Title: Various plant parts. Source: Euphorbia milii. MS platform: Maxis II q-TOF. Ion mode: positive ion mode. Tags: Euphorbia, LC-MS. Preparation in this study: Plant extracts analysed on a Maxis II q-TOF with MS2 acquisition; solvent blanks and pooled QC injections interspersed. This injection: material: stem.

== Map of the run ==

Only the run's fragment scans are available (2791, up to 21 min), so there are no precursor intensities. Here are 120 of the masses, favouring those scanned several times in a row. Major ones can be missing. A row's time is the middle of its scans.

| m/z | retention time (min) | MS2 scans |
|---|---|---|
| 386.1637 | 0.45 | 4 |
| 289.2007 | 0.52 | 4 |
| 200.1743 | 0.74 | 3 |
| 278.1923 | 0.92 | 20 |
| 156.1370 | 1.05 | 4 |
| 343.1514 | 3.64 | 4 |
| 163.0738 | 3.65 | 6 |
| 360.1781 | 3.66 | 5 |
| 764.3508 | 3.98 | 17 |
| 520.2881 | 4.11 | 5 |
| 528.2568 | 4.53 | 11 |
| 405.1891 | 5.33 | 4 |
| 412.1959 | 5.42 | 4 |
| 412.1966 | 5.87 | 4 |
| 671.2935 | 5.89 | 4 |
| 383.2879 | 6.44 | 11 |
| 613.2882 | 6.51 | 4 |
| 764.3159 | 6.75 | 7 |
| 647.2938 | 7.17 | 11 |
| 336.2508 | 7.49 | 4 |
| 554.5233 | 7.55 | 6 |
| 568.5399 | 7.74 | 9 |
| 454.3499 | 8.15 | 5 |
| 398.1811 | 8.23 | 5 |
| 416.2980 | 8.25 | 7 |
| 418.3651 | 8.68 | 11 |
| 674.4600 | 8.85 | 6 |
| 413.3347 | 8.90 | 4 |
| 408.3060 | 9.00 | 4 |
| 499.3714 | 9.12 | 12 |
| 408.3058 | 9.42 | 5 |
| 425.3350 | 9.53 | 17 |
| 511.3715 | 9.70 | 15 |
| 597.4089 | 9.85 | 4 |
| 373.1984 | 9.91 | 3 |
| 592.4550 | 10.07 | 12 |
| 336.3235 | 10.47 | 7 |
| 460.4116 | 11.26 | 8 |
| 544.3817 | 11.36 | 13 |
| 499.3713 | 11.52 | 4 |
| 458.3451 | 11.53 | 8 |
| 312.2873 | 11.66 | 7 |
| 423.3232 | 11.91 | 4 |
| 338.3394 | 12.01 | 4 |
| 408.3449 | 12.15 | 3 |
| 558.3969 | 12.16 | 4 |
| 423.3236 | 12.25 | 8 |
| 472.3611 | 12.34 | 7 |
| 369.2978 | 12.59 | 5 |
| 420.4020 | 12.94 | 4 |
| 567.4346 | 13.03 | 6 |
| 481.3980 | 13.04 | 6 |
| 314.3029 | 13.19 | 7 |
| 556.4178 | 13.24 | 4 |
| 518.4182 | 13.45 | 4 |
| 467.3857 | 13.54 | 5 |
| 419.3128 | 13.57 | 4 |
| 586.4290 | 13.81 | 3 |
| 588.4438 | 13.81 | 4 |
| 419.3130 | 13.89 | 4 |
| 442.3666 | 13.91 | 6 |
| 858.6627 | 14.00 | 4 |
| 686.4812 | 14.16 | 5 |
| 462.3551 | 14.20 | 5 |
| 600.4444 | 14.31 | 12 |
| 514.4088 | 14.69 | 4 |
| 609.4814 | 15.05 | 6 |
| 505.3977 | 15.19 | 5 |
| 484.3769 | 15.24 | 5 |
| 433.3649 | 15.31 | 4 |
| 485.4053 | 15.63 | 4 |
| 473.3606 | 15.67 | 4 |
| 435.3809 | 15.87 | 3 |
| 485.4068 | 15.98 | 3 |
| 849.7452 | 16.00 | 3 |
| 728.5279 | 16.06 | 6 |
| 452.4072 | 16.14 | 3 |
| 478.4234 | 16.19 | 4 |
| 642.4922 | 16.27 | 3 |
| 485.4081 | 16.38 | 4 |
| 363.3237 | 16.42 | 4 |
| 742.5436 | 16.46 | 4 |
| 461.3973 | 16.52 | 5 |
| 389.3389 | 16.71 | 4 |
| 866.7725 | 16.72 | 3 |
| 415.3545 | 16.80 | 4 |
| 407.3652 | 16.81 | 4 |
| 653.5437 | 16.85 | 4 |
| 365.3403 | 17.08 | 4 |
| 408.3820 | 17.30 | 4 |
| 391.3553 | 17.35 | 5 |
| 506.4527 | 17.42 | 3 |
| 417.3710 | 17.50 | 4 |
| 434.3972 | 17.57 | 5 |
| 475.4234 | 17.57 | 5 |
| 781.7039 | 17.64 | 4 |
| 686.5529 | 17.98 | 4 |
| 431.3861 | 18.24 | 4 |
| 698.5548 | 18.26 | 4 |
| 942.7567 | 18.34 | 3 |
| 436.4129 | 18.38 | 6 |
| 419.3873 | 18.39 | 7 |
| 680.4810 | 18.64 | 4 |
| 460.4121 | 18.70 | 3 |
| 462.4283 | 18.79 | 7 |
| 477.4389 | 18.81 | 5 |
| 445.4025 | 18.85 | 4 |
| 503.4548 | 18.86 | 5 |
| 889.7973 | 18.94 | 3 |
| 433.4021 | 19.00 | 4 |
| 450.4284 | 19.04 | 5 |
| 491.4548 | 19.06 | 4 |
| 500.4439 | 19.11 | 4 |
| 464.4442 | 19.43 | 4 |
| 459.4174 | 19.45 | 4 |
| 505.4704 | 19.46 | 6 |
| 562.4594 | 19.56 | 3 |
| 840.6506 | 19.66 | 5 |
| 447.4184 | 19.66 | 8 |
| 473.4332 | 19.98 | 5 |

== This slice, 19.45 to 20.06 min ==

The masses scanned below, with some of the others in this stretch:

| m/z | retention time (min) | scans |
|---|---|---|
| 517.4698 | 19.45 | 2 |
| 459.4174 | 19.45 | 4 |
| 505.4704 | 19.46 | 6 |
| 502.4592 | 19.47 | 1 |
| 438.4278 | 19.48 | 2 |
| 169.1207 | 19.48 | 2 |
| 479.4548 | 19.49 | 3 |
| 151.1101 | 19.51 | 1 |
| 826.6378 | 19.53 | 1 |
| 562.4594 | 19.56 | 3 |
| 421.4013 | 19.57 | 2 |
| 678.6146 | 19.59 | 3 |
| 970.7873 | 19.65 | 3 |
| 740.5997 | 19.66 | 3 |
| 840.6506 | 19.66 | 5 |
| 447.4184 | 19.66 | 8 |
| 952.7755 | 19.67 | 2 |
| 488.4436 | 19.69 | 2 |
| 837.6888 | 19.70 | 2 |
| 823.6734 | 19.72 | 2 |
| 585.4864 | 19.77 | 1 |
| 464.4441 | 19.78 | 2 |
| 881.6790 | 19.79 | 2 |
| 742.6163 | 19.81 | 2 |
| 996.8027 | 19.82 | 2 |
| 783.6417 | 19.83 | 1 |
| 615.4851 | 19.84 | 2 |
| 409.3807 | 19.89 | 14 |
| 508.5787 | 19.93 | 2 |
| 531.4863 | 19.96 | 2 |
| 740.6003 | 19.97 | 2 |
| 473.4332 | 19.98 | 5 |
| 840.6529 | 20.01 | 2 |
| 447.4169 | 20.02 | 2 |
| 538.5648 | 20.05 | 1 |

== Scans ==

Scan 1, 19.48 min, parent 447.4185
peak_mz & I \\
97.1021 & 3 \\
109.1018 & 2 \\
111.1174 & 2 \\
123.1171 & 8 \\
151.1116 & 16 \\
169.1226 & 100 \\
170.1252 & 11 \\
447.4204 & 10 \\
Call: Formula candidates: C30H55O2+, score 0.77. Under C30H55O2+: fragments: 169.1226 C10H17O2+, 151.1116 C10H15O+, 123.1171 C9H15+.

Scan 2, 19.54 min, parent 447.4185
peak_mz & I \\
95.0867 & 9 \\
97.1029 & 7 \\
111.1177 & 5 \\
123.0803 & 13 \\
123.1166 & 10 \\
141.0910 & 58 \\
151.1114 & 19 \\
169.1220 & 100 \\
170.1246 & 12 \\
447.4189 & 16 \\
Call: Formula candidates: C30H55O2+, score 0.57. Under C30H55O2+: peaks explained: 169.1220 C10H17O2+, 151.1114 C10H15O+, 141.0910 C8H13O2+, 123.1166 C9H15+, 123.0803 C8H11O+, 111.1177 C8H15+, 95.0867 C7H11+.

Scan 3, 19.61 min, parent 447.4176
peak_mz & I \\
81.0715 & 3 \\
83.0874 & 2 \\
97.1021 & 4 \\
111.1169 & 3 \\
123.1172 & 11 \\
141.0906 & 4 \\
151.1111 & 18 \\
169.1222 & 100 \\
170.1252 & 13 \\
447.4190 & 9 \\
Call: Formula candidates: C30H55O2+, score 0.73. Under C30H55O2+: fragments: 169.1222 C10H17O2+, 151.1111 C10H15O+, 123.1172 C9H15+.

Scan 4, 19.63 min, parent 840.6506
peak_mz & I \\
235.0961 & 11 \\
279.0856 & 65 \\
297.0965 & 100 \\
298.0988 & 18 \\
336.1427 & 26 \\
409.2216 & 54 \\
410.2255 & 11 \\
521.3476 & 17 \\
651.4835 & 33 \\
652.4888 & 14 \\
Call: Tentative composition C48H90NO10+.
Assigned peaks:
  235.0961 C13H15O4+
  279.0856 C14H15O6+
  297.0965 C14H17O7+
  336.1427 C17H22NO6+
  409.2216 C22H33O7+
  651.4835 C38H67O8+ loss of C10H23NO2

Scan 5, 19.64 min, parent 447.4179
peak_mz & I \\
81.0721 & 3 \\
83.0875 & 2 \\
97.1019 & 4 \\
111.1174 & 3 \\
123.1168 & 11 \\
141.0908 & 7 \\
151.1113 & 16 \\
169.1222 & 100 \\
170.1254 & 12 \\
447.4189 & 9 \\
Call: Formula candidates: C30H55O2+, score 0.64. Under C30H55O2+: fragments: 169.1222 C10H17O2+, 151.1113 C10H15O+, 141.0908 C8H13O2+, 123.1168 C9H15+.

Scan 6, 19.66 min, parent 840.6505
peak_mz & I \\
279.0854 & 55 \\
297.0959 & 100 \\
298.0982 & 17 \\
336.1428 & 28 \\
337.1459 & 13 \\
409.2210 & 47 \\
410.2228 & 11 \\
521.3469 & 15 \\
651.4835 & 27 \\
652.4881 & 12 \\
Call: Tentative composition C48H90NO10+.
Assigned peaks:
  279.0854 C14H15O6+
  297.0959 C14H17O7+
  336.1428 C17H22NO6+
  409.2210 C22H33O7+
  651.4835 C38H67O8+ loss of C10H23NO2

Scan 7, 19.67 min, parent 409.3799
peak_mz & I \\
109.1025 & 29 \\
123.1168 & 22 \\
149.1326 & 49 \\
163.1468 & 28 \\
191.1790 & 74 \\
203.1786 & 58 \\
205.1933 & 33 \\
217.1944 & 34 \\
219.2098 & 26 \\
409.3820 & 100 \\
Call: Ion formula C30H49+; adduct and structure open.
Assigned peaks:
  109.1025 C8H13+
  123.1168 C9H15+
  149.1326 C11H17+
  163.1468 C12H19+
  191.1790 C14H23+
  203.1786 C15H23+
  205.1933 C15H25+
  217.1944 C16H25+ loss of C14H24
  219.2098 C16H27+ loss of C14H22
  409.3820 precursor

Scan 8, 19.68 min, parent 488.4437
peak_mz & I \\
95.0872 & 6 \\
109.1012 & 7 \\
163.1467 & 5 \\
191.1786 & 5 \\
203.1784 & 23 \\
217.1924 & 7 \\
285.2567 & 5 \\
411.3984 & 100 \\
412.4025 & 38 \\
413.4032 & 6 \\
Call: C32H58NO2+; most likely C32H54O2 as [M+NH4]+. No structure assigned.
Assigned peaks:
  95.0872 C7H11+
  109.1012 C8H13+
  163.1467 C12H19+
  191.1786 C14H23+
  203.1784 C15H23+
  217.1924 C16H25+
  285.2567 C21H33+
  411.3984 C30H51+ loss of C2H7NO2

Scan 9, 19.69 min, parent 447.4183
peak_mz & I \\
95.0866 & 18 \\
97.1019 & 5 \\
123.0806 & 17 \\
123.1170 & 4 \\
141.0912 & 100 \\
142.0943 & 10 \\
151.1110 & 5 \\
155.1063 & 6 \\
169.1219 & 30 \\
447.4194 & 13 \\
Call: Formula candidates: C30H55O2+, score 0.76. Under C30H55O2+: peaks explained: 169.1219 C10H17O2+, 155.1063 C9H15O2+, 151.1110 C10H15O+, 141.0912 C8H13O2+, 123.0806 C8H11O+, 97.1019 C7H13+, 95.0866 C7H11+.

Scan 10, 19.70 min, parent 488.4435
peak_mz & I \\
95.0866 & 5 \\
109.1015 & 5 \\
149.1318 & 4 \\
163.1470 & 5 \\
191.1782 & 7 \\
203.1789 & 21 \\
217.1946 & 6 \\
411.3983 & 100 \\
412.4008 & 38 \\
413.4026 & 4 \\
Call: C32H58NO2+; most likely C32H54O2 as [M+NH4]+. No structure assigned.
Assigned peaks:
  95.0866 C7H11+
  109.1015 C8H13+
  149.1318 C11H17+
  163.1470 C12H19+
  191.1782 C14H23+
  203.1789 C15H23+
  217.1946 C16H25+
  411.3983 C30H51+ loss of C2H7NO2

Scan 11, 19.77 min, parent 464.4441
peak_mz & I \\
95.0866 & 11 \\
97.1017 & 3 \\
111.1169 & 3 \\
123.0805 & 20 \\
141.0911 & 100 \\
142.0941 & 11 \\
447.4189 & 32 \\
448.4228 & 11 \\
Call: Formula only (level 4): ion C30H58NO2+; adduct uncertain.
Assigned peaks:
  95.0866 C7H11+
  123.0805 C8H11O+
  141.0911 C8H13O2+
  447.4189 C30H55O2+ loss of NH3

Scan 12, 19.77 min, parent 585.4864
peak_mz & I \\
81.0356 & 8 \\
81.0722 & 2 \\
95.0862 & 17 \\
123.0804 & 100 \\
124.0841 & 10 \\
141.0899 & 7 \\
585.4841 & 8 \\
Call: Tentative composition C38H65O4+. Another ion of the same compound would help confirm this.
Assigned peaks:
  95.0862 C7H11+
  123.0804 C8H11O+
  141.0899 C8H13O2+
  585.4841 precursor

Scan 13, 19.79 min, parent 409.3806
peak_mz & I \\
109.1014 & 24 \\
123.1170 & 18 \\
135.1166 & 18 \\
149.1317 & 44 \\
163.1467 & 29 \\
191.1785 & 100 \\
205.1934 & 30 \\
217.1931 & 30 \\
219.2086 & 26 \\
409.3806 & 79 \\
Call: Ion formula C30H49+; adduct and structure open.
Assigned peaks:
  109.1014 C8H13+
  123.1170 C9H15+
  135.1166 C10H15+
  149.1317 C11H17+
  163.1467 C12H19+
  191.1785 C14H23+
  205.1934 C15H25+
  217.1931 C16H25+ loss of C14H24
  219.2086 C16H27+ loss of C14H22
  409.3806 precursor

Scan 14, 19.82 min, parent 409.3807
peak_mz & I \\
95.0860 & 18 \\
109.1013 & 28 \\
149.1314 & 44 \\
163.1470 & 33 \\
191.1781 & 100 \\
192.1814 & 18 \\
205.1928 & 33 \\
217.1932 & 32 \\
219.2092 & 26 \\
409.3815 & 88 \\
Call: Ion formula C30H49+; adduct and structure open.
Assigned peaks:
  95.0860 C7H11+
  109.1013 C8H13+
  149.1314 C11H17+
  163.1470 C12H19+
  191.1781 C14H23+
  205.1928 C15H25+
  217.1932 C16H25+ loss of C14H24
  219.2092 C16H27+ loss of C14H22
  409.3815 precursor

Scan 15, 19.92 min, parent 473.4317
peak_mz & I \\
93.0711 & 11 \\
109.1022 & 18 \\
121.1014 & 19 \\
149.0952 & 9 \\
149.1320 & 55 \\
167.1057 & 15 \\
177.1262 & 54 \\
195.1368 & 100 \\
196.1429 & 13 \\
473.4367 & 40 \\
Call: Low-mass fragments fit 109.1022 C8H13+, 93.0711 C7H9+. Formula candidates: C32H57O2+, score 0.35; C27H57N2O4+, score 0.26.

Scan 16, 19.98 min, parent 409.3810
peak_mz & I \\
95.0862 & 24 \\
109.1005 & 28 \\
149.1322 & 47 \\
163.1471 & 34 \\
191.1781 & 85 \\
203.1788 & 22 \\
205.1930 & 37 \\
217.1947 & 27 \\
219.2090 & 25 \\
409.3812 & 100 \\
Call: Ion formula C30H49+; adduct and structure open.
Assigned peaks:
  95.0862 C7H11+
  109.1005 C8H13+
  149.1322 C11H17+
  163.1471 C12H19+
  191.1781 C14H23+
  203.1788 C15H23+
  205.1930 C15H25+
  217.1947 C16H25+ loss of C14H24
  219.2090 C16H27+ loss of C14H22
  409.3812 precursor

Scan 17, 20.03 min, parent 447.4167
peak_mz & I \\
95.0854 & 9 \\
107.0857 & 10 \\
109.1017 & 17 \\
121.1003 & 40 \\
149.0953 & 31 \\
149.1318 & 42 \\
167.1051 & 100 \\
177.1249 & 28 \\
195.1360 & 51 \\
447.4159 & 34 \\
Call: Low-mass fragments fit 109.1017 C8H13+. Formula candidates: C30H55O2+, score 0.46.

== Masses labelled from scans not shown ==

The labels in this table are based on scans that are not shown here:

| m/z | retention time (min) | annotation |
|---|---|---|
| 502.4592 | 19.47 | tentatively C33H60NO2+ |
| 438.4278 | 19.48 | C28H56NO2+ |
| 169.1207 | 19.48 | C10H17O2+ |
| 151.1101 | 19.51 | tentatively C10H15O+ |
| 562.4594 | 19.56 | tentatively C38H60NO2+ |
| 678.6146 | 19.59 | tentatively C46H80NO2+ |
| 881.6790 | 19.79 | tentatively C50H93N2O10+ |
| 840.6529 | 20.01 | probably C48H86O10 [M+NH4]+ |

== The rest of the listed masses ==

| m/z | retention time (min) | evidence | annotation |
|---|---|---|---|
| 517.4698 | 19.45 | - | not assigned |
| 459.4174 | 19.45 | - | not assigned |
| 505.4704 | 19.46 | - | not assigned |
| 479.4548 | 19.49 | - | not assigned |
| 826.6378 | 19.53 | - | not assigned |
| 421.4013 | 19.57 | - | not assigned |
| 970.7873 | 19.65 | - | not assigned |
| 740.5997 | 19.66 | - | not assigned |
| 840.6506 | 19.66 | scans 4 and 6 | tentatively C48H90NO10+ |
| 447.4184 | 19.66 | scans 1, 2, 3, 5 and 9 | not assigned |
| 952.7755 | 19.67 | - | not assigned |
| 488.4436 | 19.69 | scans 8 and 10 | probably C32H54O2 [M+NH4]+ |
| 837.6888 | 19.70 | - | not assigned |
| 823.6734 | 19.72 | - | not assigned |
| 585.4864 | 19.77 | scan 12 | tentatively C38H65O4+ |
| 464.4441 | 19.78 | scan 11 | C30H58NO2+ |
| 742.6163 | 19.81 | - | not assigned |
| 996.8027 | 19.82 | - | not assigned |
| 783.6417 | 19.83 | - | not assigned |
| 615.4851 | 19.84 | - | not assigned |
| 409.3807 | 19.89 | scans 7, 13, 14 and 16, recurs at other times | C30H49+ (perhaps background, or a peak's tail) |
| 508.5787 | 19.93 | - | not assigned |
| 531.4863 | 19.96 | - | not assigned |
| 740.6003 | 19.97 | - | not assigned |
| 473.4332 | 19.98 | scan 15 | not assigned |
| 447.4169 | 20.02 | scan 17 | not assigned |
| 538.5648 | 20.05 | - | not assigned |